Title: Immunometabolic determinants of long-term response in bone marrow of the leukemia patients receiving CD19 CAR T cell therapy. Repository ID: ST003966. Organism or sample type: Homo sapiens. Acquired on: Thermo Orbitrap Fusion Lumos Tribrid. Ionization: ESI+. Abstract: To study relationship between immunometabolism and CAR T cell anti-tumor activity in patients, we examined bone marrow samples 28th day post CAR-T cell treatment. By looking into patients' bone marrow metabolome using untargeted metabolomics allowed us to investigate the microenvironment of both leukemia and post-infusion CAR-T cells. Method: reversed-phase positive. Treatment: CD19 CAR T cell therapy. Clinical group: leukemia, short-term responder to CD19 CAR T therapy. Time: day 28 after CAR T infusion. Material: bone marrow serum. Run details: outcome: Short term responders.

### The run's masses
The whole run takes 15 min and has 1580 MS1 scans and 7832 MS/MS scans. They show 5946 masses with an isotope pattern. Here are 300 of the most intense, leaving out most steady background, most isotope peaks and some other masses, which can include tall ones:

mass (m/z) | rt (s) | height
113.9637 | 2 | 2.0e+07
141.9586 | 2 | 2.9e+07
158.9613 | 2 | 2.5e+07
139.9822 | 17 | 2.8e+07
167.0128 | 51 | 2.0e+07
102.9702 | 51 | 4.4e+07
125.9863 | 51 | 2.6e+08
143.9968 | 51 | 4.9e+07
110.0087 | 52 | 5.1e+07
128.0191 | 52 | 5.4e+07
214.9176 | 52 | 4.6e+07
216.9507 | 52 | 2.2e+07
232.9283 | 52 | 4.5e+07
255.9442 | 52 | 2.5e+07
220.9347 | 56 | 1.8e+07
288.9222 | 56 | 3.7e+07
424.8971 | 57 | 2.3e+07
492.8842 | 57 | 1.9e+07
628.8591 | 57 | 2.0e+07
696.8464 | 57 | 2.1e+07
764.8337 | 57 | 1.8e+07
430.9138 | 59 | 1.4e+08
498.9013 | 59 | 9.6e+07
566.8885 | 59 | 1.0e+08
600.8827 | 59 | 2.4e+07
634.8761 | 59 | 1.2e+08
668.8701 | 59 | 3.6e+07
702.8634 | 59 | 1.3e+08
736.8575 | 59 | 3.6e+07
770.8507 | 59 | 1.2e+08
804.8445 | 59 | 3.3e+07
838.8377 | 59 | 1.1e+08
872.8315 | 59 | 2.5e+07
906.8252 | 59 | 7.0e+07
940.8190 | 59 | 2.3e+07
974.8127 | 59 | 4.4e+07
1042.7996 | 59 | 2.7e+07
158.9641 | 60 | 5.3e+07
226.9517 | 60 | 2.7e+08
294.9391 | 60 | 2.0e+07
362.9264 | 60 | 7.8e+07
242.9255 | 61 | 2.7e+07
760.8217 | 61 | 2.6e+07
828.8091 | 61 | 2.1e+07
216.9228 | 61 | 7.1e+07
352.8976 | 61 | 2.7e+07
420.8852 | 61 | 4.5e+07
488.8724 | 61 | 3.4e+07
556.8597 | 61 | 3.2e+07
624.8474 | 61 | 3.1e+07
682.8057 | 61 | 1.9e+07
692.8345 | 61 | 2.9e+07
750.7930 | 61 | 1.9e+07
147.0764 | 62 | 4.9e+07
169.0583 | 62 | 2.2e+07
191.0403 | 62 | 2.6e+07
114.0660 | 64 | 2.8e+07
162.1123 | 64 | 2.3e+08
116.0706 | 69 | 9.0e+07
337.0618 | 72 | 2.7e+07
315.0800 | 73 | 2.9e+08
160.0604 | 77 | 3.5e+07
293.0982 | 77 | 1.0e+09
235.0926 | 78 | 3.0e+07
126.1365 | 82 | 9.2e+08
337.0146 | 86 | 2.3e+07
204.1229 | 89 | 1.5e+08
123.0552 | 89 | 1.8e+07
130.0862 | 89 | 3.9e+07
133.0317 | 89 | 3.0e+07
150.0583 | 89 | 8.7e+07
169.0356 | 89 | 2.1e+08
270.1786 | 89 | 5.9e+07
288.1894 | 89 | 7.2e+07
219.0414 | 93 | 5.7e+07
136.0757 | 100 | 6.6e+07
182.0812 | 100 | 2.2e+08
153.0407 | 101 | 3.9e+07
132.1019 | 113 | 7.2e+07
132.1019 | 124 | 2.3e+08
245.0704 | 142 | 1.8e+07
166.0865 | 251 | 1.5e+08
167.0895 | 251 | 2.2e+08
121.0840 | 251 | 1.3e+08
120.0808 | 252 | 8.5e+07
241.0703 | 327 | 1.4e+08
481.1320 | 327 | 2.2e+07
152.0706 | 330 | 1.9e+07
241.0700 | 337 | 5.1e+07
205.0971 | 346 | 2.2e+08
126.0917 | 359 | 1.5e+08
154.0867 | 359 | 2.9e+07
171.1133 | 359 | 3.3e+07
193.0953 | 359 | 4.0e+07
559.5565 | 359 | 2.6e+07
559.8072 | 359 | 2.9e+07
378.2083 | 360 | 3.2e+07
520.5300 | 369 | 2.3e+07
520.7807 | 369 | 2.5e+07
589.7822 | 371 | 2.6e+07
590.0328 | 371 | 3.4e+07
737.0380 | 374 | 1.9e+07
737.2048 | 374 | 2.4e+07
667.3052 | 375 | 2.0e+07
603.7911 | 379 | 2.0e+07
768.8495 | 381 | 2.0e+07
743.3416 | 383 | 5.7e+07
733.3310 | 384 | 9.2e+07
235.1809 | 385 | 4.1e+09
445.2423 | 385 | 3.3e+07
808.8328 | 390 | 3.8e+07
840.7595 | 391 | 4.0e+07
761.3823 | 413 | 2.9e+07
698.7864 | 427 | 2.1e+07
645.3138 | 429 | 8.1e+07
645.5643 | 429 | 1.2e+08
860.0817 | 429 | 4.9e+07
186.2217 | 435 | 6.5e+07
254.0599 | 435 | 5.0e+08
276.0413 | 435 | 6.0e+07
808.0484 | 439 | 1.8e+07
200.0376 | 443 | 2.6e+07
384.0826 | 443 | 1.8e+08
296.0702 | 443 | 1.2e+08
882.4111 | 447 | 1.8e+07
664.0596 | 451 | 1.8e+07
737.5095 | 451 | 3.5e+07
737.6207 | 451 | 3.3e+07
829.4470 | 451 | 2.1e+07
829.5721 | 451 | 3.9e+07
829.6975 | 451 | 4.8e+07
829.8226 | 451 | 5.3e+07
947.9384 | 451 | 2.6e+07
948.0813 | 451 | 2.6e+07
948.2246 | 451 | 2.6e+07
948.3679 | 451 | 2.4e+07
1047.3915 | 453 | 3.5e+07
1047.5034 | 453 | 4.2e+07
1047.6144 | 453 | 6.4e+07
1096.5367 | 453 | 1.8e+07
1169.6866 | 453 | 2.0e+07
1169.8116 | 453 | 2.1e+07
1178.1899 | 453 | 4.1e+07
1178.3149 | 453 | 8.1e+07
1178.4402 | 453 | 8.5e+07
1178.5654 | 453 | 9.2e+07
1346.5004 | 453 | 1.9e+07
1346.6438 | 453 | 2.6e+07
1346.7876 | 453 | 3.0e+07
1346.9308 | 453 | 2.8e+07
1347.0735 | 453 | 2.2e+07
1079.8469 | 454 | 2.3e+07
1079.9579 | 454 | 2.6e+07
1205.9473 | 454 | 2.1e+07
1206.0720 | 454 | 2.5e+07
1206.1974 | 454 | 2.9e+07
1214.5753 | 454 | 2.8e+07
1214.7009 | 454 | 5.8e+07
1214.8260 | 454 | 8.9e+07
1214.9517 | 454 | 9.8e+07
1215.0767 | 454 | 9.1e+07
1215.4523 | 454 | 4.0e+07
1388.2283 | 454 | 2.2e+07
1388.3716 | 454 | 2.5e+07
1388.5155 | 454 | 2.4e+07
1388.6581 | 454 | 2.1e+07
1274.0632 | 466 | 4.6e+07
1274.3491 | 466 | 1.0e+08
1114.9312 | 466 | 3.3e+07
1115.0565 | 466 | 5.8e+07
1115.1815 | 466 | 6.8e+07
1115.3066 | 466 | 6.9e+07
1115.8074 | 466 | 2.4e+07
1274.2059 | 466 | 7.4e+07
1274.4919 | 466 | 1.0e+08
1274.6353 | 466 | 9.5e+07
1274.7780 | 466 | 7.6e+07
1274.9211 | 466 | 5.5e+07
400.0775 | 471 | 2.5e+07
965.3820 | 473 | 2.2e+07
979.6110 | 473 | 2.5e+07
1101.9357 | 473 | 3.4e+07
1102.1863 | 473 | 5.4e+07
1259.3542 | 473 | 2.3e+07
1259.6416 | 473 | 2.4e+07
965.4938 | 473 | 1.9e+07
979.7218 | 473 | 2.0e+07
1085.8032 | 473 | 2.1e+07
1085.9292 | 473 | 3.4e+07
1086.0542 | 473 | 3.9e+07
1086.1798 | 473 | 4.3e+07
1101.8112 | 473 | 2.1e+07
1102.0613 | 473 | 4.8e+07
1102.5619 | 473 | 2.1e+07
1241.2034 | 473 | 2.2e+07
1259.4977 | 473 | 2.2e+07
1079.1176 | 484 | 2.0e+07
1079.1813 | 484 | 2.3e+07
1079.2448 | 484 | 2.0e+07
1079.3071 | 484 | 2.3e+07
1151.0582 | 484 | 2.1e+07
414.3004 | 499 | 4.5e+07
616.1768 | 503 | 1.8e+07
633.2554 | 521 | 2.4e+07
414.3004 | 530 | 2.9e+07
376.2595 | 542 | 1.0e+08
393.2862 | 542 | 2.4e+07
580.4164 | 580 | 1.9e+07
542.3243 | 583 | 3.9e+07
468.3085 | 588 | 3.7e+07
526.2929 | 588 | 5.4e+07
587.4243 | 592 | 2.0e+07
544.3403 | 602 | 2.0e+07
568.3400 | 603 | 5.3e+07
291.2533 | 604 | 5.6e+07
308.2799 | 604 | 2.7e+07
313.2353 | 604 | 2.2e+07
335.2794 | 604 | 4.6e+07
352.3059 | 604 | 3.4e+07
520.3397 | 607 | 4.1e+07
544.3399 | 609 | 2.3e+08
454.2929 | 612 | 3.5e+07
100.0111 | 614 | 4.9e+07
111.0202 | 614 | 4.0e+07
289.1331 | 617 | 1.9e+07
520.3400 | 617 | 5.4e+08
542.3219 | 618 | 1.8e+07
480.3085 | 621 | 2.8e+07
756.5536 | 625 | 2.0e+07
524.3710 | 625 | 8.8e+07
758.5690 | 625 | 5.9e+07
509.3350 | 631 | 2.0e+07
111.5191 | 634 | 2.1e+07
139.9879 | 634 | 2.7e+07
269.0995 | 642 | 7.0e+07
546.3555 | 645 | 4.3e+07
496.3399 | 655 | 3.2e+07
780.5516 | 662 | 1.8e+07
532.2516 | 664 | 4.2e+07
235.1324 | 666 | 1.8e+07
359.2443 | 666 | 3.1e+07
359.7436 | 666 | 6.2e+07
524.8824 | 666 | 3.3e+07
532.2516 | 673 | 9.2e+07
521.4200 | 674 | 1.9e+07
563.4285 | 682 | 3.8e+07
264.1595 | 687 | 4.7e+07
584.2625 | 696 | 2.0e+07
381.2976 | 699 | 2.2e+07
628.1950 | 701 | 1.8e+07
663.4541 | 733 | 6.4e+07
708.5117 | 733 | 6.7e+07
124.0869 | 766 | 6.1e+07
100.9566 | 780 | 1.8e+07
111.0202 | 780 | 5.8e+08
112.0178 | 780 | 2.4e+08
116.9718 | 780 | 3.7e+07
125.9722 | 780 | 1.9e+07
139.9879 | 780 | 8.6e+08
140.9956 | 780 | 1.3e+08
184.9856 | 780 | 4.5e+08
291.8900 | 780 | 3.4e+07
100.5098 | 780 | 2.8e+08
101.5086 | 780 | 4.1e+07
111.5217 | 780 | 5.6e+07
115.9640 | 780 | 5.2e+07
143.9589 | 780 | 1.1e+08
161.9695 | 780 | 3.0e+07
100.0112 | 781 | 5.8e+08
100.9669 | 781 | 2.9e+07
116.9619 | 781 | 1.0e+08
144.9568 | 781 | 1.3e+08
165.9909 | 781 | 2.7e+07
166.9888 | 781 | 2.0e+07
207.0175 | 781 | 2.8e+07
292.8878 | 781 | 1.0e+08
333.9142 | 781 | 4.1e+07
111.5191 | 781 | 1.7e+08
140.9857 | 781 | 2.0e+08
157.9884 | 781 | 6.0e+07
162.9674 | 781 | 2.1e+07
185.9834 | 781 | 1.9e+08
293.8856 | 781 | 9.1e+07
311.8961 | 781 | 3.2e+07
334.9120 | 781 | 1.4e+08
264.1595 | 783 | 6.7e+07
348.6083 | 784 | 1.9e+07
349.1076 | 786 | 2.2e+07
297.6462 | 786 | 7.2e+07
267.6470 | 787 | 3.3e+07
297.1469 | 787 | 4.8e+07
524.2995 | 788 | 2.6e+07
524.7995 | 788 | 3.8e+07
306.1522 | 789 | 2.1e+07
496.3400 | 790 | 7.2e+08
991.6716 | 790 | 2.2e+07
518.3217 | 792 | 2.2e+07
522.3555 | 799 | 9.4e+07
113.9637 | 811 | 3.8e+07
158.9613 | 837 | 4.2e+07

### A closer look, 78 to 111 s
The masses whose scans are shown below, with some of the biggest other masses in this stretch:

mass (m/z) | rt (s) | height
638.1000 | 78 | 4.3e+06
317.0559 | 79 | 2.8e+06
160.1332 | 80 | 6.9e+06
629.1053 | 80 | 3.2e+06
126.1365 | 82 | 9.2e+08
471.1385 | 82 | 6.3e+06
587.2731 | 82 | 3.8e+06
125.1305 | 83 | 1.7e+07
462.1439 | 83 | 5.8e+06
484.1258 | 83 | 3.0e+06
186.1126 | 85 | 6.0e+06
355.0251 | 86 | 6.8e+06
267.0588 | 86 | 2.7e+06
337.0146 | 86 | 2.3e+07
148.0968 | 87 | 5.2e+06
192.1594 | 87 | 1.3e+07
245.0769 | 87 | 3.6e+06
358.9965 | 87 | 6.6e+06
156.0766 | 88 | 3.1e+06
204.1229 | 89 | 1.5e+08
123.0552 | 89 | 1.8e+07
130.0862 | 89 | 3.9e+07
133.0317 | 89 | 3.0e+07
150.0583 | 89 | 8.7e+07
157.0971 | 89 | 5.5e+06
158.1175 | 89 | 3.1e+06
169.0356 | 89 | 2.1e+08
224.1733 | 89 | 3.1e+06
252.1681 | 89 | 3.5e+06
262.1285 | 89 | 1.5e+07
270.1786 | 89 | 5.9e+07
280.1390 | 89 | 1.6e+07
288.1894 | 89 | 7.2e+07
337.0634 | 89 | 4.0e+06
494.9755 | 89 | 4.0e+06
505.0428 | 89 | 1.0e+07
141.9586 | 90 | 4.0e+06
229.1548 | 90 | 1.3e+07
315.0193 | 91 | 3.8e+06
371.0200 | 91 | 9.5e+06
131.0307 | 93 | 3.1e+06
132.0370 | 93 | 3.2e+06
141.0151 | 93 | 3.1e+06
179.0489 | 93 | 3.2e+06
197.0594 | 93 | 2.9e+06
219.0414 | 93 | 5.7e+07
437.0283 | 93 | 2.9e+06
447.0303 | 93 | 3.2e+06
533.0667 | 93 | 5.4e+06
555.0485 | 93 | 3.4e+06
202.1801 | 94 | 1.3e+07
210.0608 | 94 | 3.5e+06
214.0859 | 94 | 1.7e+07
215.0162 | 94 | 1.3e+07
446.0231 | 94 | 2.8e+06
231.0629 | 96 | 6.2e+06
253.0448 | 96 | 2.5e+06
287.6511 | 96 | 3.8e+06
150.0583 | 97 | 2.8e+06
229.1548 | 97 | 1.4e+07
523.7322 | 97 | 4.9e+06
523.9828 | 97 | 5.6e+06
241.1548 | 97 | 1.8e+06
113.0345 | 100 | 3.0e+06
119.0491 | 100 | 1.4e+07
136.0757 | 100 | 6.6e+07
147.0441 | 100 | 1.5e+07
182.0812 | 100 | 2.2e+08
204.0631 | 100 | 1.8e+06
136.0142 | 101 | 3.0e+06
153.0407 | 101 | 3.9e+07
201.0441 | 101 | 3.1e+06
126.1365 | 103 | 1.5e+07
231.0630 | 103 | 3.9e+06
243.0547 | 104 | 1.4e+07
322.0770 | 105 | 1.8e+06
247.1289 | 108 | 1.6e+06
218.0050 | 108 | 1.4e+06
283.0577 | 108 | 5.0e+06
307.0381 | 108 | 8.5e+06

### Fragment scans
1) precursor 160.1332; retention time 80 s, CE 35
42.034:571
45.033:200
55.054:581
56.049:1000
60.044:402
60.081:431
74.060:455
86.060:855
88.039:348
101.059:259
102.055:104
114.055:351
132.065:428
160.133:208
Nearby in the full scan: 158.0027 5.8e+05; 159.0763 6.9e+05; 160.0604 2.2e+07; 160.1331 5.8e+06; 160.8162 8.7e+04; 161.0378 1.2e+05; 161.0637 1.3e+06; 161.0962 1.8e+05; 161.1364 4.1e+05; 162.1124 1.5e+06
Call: Peaks explained: 86.060 C4H8NO+, 56.049 C3H6N+, 55.054 C4H7+, 42.034 C2H4N+. Composition C8H18NO2+; not identified further.

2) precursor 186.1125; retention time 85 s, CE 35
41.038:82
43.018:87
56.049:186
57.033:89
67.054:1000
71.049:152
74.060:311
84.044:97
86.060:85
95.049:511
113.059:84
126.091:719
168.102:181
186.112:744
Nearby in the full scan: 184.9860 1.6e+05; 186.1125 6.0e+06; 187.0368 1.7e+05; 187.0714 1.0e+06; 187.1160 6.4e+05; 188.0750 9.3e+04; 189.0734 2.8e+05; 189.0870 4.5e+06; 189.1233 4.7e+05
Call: Peaks explained: 126.091 C7H12NO+, 67.054 C5H7+. Composition C9H16NO3+; not identified further.

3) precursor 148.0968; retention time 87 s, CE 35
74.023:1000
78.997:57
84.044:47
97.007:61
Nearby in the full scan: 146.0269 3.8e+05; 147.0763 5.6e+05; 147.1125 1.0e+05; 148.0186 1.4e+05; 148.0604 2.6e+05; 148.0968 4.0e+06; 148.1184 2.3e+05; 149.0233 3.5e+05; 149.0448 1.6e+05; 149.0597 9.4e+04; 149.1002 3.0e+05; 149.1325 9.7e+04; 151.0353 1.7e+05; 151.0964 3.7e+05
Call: Assigned ions: 84.044 C4H6NO+, 74.023 C2H4NO2+. Composition C6H14NO3+; not identified further.

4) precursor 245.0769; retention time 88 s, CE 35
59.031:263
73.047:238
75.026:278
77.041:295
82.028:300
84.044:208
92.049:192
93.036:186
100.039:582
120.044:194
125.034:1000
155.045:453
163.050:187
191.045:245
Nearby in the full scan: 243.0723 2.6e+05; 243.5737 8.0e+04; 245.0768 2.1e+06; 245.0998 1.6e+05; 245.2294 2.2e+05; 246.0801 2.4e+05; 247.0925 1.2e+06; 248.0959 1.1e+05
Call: Neutral losses: 3 H2O to 191.045. Fragment formulas: 155.045 C6H7N2O3+, 125.034 C5H5N2O2+, 100.039 C4H6NO2+, 82.028 C4H4NO+. Likely Pseudouridine, O=c1[nH]cc(C2OC(CO)C(O)C2O)c(=O)[nH]1 or a close isomer (C9H12N2O6, [M+H]+).
Candidates for C9H12N2O6 [M+H]+, with the chance of each:
  Pseudouridine, O=c1[nH]cc(C2OC(CO)C(O)C2O)c(=O)[nH]1 0.40
  not listed 0.60

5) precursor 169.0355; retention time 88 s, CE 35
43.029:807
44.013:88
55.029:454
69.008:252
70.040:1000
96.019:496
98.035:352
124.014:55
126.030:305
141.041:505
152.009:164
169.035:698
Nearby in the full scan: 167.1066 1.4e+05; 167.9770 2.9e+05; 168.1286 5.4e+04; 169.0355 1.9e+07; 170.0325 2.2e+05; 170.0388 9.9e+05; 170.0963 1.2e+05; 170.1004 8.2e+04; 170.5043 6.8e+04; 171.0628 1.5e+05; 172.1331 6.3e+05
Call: Fragments: 141.041 C4H5N4O2+, 126.030 C4H4N3O2+, 98.035 C3H4N3O+, 96.019 C3H2N3O+, 69.008 C2HN2O+, 55.029 C2H3N2+. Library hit: Uric acid; C5H4N4O3; [M+H]+; Oc1nc(O)c2nc(O)[nH]c2n1.

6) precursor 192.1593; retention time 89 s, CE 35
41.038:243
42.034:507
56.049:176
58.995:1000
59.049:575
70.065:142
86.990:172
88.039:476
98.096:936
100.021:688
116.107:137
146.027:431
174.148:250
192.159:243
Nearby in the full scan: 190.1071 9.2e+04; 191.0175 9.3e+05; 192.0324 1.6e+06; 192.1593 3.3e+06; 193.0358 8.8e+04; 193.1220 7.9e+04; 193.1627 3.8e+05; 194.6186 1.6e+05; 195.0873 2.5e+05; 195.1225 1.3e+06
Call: Neutral losses: H2O to 174.148. Assigned ions: 174.148 C9H20NO2+, 98.096 C6H12N+, 88.039 C3H6NO2+, 59.049 C3H7O+, 42.034 C2H4N+, 41.038 C3H5+. Composition C9H22NO3+; not identified further.

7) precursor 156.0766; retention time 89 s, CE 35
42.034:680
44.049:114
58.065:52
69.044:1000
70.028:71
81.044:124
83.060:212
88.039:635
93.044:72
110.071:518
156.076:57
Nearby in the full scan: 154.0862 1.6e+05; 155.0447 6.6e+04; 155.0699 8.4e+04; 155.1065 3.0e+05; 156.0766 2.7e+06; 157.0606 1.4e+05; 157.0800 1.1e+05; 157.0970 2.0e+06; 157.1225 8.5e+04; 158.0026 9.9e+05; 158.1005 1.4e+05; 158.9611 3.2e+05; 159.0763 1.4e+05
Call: Fragment formulas: 88.039 C3H6NO2+, 69.044 C3H5N2+. [M+H]+ of C6H9N3O2. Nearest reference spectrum 3-(1-Pyrazolyl)-alanine, NC(Cn1cccn1)C(=O)O; the fit is partial, so an isomer is as likely.

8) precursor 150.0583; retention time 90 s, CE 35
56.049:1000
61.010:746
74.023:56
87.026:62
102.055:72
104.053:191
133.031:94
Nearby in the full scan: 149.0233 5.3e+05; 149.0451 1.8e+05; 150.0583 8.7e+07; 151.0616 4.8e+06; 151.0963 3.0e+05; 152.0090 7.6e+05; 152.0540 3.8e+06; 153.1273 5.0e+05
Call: Losses: CH2O2 (formic acid (or H2O + CO)) to 104.053. C5H11NO2S, seen as [M+H]+. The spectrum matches Methionine, CSCCC(N)C(=O)O (MSI level 2).

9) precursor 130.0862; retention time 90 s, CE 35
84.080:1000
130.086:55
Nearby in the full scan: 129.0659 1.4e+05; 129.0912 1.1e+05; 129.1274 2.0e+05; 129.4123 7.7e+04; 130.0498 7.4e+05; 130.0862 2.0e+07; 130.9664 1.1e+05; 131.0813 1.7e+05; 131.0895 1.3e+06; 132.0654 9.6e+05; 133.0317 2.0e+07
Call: Composition C6H12NO2+; not identified further. Class: Carboxylic acids and derivatives. Possibly formed in the source.

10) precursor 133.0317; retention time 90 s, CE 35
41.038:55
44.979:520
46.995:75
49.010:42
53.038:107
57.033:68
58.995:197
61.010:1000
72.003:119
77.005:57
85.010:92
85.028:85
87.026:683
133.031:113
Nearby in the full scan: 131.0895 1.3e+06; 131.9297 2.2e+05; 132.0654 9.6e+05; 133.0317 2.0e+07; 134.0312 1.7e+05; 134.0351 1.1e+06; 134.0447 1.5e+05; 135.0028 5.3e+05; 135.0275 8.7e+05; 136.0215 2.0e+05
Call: Appears at about the same time as scan 8, and the two masses fit one molecule, C5H11NO2S, as [M+H]+ there and [M+H-NH3]+ here. The ion is then C5H9O2S+.

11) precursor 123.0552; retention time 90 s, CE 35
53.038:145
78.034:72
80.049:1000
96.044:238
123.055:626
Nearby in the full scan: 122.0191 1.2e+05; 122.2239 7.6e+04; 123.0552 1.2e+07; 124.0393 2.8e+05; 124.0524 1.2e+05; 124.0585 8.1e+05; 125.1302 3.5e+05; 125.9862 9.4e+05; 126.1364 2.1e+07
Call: Fragments: 96.044 C5H6NO+, 80.049 C5H6N+, 78.034 C5H4N+, 53.038 C4H5+. Nicotinamide, C6H6N2O, [M+H]+, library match (level 2). SMILES c1ccc(C(N)=O)cn1

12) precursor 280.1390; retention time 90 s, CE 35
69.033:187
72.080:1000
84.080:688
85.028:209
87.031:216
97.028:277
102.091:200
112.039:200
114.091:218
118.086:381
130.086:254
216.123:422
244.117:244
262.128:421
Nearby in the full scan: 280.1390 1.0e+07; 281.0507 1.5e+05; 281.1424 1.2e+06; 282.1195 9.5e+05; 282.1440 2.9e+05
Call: Fragments: 84.080 C5H10N+, 72.080 C4H10N+. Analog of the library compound (CC(C)(C)C(N)C(=O)OCC(=O)C(O)C(O)C(O)CO); mass difference -14.0157, -CH2. Likely C11H21NO7, observed as [M+H]+. The link is tentative.

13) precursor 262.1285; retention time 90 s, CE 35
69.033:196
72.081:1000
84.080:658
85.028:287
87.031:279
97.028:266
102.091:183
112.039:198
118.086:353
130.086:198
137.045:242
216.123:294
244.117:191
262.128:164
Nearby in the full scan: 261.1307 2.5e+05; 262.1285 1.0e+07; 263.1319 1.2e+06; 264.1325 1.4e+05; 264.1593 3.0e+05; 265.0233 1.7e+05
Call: Comes out with scan 12, and the two masses fit one molecule, C11H21NO7, as [M+H]+ there and [M+H-H2O]+ here. So this ion is probably C11H20NO6+.

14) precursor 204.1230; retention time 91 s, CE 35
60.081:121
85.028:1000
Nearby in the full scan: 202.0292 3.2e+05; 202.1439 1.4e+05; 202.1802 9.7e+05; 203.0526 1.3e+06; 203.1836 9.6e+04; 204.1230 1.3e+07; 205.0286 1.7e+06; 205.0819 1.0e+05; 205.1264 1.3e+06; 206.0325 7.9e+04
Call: Assigned ions: 85.028 C4H5O2+, 60.081 C3H10N+. Composition C9H18NO4+; not identified further. Class: Carboxylic acids and derivatives.

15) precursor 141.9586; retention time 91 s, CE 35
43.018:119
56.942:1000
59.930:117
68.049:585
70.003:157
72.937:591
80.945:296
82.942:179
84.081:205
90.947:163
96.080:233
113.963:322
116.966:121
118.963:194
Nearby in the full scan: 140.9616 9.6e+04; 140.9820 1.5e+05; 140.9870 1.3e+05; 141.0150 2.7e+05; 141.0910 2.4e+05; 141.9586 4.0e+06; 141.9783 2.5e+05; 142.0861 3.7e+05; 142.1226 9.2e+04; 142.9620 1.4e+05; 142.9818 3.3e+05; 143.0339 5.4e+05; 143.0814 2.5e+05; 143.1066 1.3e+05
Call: Likely inorganic or metal-containing ion.

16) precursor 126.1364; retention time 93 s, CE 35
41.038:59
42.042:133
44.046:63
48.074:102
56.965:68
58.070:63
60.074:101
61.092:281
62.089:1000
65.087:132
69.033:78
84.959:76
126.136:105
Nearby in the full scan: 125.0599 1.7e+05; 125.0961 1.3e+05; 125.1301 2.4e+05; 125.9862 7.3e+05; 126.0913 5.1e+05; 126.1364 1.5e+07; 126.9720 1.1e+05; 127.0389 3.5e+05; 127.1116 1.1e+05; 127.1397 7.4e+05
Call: No formula scored well. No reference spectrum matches.

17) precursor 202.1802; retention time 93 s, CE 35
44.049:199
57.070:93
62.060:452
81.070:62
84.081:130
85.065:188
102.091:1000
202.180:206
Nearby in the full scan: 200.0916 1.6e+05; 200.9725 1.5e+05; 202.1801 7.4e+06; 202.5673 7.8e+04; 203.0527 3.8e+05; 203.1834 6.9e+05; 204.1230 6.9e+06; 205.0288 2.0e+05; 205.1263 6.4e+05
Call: Diagnostic: 84.081 tetrahydropyridinium (piperidine type). [M+H]+, C11H23NO2, CC1(C)CC(O)CC(C)(C)N1CCO, 4-Hydroxy-1-(2-hydroxyethyl)-2,2,6,6-tetramethylpiperidine [level 2] No standard was run, so an isomer is possible.

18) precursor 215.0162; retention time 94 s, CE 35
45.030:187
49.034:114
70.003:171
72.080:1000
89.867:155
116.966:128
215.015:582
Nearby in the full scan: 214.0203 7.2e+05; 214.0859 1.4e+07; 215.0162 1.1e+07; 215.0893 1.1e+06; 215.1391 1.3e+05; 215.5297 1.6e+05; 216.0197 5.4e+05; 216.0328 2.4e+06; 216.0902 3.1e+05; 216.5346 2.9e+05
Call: Ion formula probably C6H8NaO7+. This ion alone may not settle the call. Much of the strong signal is not assigned to this ion.

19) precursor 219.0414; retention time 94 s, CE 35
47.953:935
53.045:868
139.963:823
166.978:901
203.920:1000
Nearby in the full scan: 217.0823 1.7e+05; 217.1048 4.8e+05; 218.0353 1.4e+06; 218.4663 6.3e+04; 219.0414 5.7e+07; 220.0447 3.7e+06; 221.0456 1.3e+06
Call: Likely inorganic or metal-containing ion.

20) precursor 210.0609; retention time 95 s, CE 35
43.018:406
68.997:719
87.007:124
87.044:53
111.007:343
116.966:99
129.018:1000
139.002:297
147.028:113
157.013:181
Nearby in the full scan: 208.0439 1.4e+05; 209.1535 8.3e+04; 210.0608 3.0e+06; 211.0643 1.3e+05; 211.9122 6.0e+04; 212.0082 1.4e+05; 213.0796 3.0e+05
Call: Assigned product ions: 157.013 C6H5O5+, 129.018 C5H5O4+, 111.007 C5H3O3+, 87.007 C3H3O3+, 68.997 C3HO2+, 43.018 C2H3O+. Likely Citric acid, O=C(O)CC(O)(CC(=O)O)C(=O)O (C6H8O7, [M+NH4]+).
Candidates for C6H8O7 [M+NH4]+, with the chance of each:
  Citric acid, O=C(O)CC(O)(CC(=O)O)C(=O)O 0.74
  2-(dioxiran-3-ylmethyl)-2-hydroxybutanedioic acid, O=C(O)CC(O)(CC1OO1)C(=O)O 0.06
  2-[(3R)-3,5,5-trihydroxy-2-oxooxolan-3-yl]acetic acid, O=C(O)CC1(O)CC(O)(O)OC1=O 0.06
  not listed 0.14

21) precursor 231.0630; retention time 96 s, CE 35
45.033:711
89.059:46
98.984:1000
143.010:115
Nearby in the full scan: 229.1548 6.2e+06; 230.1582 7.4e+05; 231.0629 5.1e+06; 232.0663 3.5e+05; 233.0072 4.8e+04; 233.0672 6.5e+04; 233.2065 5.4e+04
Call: Assigned product ions: 143.010 C2H8O5P+, 98.984 H4O4P+, 89.059 C4H9O2+, 45.033 C2H5O+. Ion C6H16O7P+, likely [M+H]+ of C6H15O7P; structure open. Class: Organic phosphoric acids and derivatives.
Candidates for C6H15O7P [M+H]+, with the chance of each:
  tris(2-hydroxyethyl) phosphate, O=P(OCCO)(OCCO)OCCO 0.46
  not listed 0.54

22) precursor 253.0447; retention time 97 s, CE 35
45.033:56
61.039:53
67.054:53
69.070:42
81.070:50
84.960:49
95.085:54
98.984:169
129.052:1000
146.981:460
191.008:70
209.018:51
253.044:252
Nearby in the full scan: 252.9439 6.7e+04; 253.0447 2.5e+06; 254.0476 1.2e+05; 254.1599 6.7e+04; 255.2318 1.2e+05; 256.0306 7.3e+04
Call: Appears at about the same time as scan 21, and together they fit one molecule, C6H15O7P, as [M+H]+ there and [M+Na]+ here. That would make the ion C6H15NaO7P+.
Candidates for C6H15O7P [M+Na]+, with the chance of each:
  2-[2-(2-hydroxyethoxy)ethoxy]ethyl dihydrogen phosphate, O=P(O)(O)OCCOCCOCCO 0.28
  not listed 0.72

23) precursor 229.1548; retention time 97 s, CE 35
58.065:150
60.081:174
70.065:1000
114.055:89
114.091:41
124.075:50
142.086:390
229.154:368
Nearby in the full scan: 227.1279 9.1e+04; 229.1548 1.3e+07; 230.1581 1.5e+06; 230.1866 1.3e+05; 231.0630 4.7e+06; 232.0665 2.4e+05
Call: Assigned ions: 142.086 C7H12NO2+, 70.065 C4H8N+, 60.081 C3H10N+, 58.065 C3H8N+. Composition C11H21N2O3+; not identified further.

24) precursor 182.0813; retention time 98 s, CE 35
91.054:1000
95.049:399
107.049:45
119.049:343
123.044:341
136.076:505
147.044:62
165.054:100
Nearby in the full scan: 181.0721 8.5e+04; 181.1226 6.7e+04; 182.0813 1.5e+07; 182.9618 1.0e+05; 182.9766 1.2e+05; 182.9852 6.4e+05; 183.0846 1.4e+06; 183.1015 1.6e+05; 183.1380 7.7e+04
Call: Fragment formulas: 165.054 C9H9O3+, 136.076 C8H10NO+, 123.044 C7H7O2+, 119.049 C8H7O+, 95.049 C6H7O+, 91.054 C7H7+. C9H11NO3, seen as [M+H]+. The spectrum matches Tyrosine, NC(Cc1ccc(O)cc1)C(=O)O (MSI level 2).

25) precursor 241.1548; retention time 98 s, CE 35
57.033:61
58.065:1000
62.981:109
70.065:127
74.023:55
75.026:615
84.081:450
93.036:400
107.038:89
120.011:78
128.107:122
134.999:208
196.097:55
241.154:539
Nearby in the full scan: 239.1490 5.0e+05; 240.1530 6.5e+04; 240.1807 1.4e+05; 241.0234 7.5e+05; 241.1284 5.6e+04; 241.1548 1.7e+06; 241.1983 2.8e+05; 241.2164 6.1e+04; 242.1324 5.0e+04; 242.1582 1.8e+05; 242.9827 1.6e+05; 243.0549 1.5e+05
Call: Ion formula probably C12H21N2O3+. The call may need more than this one scan.

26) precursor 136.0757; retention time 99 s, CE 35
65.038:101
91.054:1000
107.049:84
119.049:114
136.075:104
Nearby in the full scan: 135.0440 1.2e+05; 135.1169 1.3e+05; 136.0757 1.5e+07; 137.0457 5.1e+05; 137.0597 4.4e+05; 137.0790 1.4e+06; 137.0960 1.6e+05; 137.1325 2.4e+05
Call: Comes out with scan 24, which has this ion among its fragments, so it may be a piece formed before the scan. From this scan alone: Assigned ions: 119.049 C8H7O+, 91.054 C7H7+. Composition C8H10NO+; not identified further. Class: Phenols. Possibly formed in the source.

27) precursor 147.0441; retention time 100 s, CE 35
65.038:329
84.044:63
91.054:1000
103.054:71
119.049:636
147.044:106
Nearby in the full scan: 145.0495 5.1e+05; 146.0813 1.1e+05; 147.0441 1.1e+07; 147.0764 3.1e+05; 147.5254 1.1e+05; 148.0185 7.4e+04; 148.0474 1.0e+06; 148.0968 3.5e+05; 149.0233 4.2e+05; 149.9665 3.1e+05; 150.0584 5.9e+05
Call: Assigned ions: 119.049 C8H7O+, 91.054 C7H7+, 65.038 C5H5+. Composition C9H7O2+; not identified further. Possibly formed in the source.

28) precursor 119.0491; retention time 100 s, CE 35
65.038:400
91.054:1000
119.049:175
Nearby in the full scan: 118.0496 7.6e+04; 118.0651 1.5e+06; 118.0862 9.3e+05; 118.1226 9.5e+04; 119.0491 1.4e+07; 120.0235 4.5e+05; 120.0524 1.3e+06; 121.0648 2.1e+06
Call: Elutes with scan 24, which has this ion among its fragments, so it may be a piece broken off in the ion source. Without that clue: Neutral losses: CO to 91.054. Assigned product ions: 91.054 C7H7+, 65.038 C5H5+. Ion C8H7O+, likely [M+H]+ of C8H6O; structure open.
Candidates, with the chance of each:
  Benzofuran, c1ccc2occc2c1 as [M+H]+ 0.12
  Phenylacetic acid, O=C(O)Cc1ccccc1 as [M+H-H2O]+ 0.05
  Isobenzofuran, c1ccc2cocc2c1 as [M+H]+ 0.05
  2-[(E)-but-1-en-3-ynyl]furan, C#CC=Cc1ccco1 as [M+H]+ 0.04
  not listed 0.74

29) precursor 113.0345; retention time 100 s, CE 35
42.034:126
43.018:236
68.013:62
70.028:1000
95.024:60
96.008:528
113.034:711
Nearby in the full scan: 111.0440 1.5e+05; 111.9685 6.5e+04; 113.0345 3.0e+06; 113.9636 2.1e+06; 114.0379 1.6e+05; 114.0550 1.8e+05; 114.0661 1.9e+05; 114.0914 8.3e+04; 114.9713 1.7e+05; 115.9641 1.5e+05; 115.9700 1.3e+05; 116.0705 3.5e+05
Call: Neutral formula C4H4N2O2 ([M+H]+); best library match Uracil, SMILES c1(=O)[nH]ccc(=O)[nH]1.

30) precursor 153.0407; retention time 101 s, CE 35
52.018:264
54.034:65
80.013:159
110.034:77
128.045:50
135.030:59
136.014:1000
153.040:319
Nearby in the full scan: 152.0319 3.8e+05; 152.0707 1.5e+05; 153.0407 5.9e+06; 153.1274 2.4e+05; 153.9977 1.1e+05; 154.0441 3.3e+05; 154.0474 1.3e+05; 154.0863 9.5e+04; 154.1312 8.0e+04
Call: Fragment formulas: 135.030 C5H3N4O+, 110.034 C4H4N3O+, 80.013 C4H2NO+, 54.034 C3H4N+, 52.018 C3H2N+. Putatively Oxypurinol (C5H4N4O2, [M+H]+): O=c1nc2[nH][nH]cc-2c(=O)[nH]1

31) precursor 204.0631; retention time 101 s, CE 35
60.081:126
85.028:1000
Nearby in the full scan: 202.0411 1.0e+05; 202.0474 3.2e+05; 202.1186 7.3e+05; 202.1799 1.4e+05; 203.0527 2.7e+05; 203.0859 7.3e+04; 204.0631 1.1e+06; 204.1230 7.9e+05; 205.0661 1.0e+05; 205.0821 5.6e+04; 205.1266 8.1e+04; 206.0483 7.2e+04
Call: Comes out with scan 24, and together they fit one molecule, C9H11NO3, as [M+H]+ there and [M+Na]+ here. The ion is then C9H11NNaO3+.

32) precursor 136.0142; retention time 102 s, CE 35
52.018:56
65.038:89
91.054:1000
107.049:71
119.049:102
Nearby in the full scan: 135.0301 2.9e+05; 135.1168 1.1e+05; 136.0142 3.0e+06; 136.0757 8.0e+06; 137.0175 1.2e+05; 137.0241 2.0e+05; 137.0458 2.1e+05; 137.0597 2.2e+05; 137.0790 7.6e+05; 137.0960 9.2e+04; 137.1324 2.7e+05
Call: Comes out with scan 30, and the two masses fit one molecule, C5H4N4O2, as [M+H]+ there and [M+H-NH3]+ here. That would make the ion C5H2N3O2+.

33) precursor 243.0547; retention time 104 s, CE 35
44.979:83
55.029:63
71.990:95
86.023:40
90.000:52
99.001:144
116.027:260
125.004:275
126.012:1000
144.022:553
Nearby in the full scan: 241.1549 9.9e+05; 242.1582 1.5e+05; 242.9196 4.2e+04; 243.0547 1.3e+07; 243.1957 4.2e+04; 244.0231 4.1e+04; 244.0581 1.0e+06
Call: Tentatively CON=C(C(=O)NCC=O)c1csc(N)n1 (C8H10N4O3S, [M+H]+).
Candidates for C8H10N4O3S [M+H]+, with the chance of each:
  CON=C(C(=O)NCC=O)c1csc(N)n1 0.53
  not listed 0.47

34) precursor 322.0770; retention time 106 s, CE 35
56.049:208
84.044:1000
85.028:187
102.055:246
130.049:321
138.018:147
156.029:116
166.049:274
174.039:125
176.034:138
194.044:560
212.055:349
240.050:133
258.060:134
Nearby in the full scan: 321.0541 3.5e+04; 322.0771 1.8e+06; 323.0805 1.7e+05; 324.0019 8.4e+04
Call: Fragments: 194.044 C9H8NO4+, 84.044 C4H6NO+. Ion C11H16NO10+, likely [M+H]+ of C11H15NO10; structure open. Class: Carboxylic acids and derivatives.

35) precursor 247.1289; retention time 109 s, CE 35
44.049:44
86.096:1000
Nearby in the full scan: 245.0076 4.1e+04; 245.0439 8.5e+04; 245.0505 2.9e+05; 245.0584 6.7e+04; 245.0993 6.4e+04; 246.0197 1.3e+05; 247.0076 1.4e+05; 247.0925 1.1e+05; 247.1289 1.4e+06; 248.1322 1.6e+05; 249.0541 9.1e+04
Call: Ion C10H19N2O5+, likely [M+H]+ of C10H18N2O5; structure open.

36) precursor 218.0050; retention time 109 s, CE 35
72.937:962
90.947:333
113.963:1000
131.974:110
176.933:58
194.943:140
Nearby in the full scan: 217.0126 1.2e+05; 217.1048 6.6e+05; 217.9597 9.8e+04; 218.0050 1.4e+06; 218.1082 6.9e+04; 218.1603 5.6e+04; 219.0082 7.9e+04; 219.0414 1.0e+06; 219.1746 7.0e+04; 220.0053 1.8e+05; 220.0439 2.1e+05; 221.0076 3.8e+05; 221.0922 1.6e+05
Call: Likely inorganic or metal-containing ion.

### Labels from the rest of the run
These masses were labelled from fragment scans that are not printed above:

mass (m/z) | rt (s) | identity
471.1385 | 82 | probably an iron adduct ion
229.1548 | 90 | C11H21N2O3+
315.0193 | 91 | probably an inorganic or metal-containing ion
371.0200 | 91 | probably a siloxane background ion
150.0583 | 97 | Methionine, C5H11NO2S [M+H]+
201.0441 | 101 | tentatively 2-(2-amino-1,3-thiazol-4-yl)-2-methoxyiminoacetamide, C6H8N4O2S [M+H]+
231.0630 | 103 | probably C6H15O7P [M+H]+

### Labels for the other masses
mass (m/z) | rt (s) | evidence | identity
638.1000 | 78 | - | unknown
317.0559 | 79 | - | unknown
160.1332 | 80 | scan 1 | C8H18NO2+
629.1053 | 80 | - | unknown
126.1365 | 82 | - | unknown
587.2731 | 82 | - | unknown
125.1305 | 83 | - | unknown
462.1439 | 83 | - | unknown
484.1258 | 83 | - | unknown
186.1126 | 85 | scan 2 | C9H16NO3+
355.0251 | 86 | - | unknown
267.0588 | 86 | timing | probably [M+Na]+ of the molecule that gives 245.0769 (likely Pseudouridine or an isomer)
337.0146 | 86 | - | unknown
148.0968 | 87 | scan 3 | C6H14NO3+
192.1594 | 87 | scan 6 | C9H22NO3+
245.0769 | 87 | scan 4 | likely Pseudouridine or an isomer, C9H12N2O6 [M+H]+
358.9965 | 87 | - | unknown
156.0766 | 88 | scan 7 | tentatively 3-(1-Pyrazolyl)-alanine or an isomer, C6H9N3O2 [M+H]+
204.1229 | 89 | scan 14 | C9H18NO4+
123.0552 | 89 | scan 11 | putatively Nicotinamide, C6H6N2O [M+H]+
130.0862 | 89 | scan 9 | C6H12NO2+
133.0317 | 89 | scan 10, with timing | probably [M+H-NH3]+ of the molecule that gives 150.0583 (putatively Methionine)
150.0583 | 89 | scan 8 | putatively Methionine, C5H11NO2S [M+H]+
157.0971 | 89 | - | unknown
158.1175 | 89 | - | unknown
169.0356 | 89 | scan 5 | putatively Uric acid, C5H4N4O3 [M+H]+
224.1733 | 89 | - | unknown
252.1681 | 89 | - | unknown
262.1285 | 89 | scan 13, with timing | probably [M+H-H2O]+ of the molecule that gives 280.1390 (C11H21NO7)
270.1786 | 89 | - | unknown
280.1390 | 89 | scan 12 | probably C11H21NO7 [M+H]+
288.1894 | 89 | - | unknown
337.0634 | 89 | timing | probably [2M+H]+ of the molecule that gives 169.0356 (putatively Uric acid)
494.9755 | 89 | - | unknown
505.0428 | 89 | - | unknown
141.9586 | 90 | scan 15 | probably an inorganic or metal-containing ion
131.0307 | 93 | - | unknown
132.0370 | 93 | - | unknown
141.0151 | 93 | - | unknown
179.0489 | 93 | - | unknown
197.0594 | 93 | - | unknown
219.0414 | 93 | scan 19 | probably an inorganic or metal-containing ion
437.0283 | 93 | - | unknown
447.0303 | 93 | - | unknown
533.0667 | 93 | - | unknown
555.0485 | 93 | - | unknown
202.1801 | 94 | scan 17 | putatively 4-Hydroxy-1-(2-hydroxyethyl)-2,2,6,6-tetramethylpiperidine, C11H23NO2 [M+H]+, usually a lab contaminant
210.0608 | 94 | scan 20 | likely Citric acid, C6H8O7 [M+NH4]+
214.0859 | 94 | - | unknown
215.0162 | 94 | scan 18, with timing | probably [M+Na]+ of the molecule that gives 210.0608 (likely Citric acid)
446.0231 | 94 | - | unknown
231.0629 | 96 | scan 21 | probably C6H15O7P [M+H]+
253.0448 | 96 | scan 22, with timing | probably [M+Na]+ of the molecule that gives 231.0629 (C6H15O7P)
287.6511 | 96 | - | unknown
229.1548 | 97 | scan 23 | C11H21N2O3+
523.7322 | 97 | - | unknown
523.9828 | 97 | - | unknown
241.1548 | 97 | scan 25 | tentatively C12H21N2O3+
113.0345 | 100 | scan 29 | putatively Uracil, C4H4N2O2 [M+H]+
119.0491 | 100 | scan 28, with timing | C8H7O+, probably an in-source fragment of the molecule that gives 182.0812 (putatively Tyrosine)
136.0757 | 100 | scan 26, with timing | C8H10NO+, probably an in-source fragment of the molecule that gives 182.0812 (putatively Tyrosine)
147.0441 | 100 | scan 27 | C9H7O2+
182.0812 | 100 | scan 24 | putatively Tyrosine, C9H11NO3 [M+H]+
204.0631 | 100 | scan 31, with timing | probably [M+Na]+ of the molecule that gives 182.0812 (putatively Tyrosine)
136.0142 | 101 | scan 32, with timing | probably [M+H-NH3]+ of the molecule that gives 153.0407 (putatively Oxypurinol)
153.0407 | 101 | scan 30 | putatively Oxypurinol, C5H4N4O2 [M+H]+
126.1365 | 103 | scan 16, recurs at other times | unknown (perhaps background, or a peak's tail)
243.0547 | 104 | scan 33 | tentatively CON=C(C(=O)NCC=O)c1csc(N)n1, C8H10N4O3S [M+H]+
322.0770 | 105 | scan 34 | probably C11H15NO10 [M+H]+
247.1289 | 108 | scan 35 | probably C10H18N2O5 [M+H]+
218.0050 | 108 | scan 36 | probably an inorganic or metal-containing ion
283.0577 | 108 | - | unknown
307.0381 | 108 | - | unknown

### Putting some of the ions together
- At 87 s, 2 masses probably come from one molecule, likely Pseudouridine or an isomer (C9H12N2O6): 245.0769 [M+H]+ and 267.0588 [M+Na]+.
- At 89 s, 2 masses probably come from one molecule, putatively Uric acid (C5H4N4O3): 169.0356 [M+H]+ and 337.0634 [2M+H]+.
- At 89 s, 2 masses probably come from one molecule, putatively Methionine (C5H11NO2S): 150.0583 [M+H]+ and 133.0317 [M+H-NH3]+.
- At 89 s, 2 masses probably come from one molecule, C11H21NO7: 280.1390 [M+H]+ and 262.1285 [M+H-H2O]+.
- At 94 s, 2 masses probably come from one molecule, likely Citric acid (C6H8O7): 210.0608 [M+NH4]+ and 215.0162 [M+Na]+.
- At 96 s, 2 masses probably come from one molecule, C6H15O7P: 231.0629 [M+H]+ and 253.0448 [M+Na]+.
- At 100 s, 4 masses probably come from one molecule, putatively Tyrosine (C9H11NO3): 182.0812 [M+H]+, 204.0631 [M+Na]+, 119.0491 fragment and 136.0757 fragment.
- At 101 s, 2 masses probably come from one molecule, putatively Oxypurinol (C5H4N4O2): 153.0407 [M+H]+ and 136.0142 [M+H-NH3]+.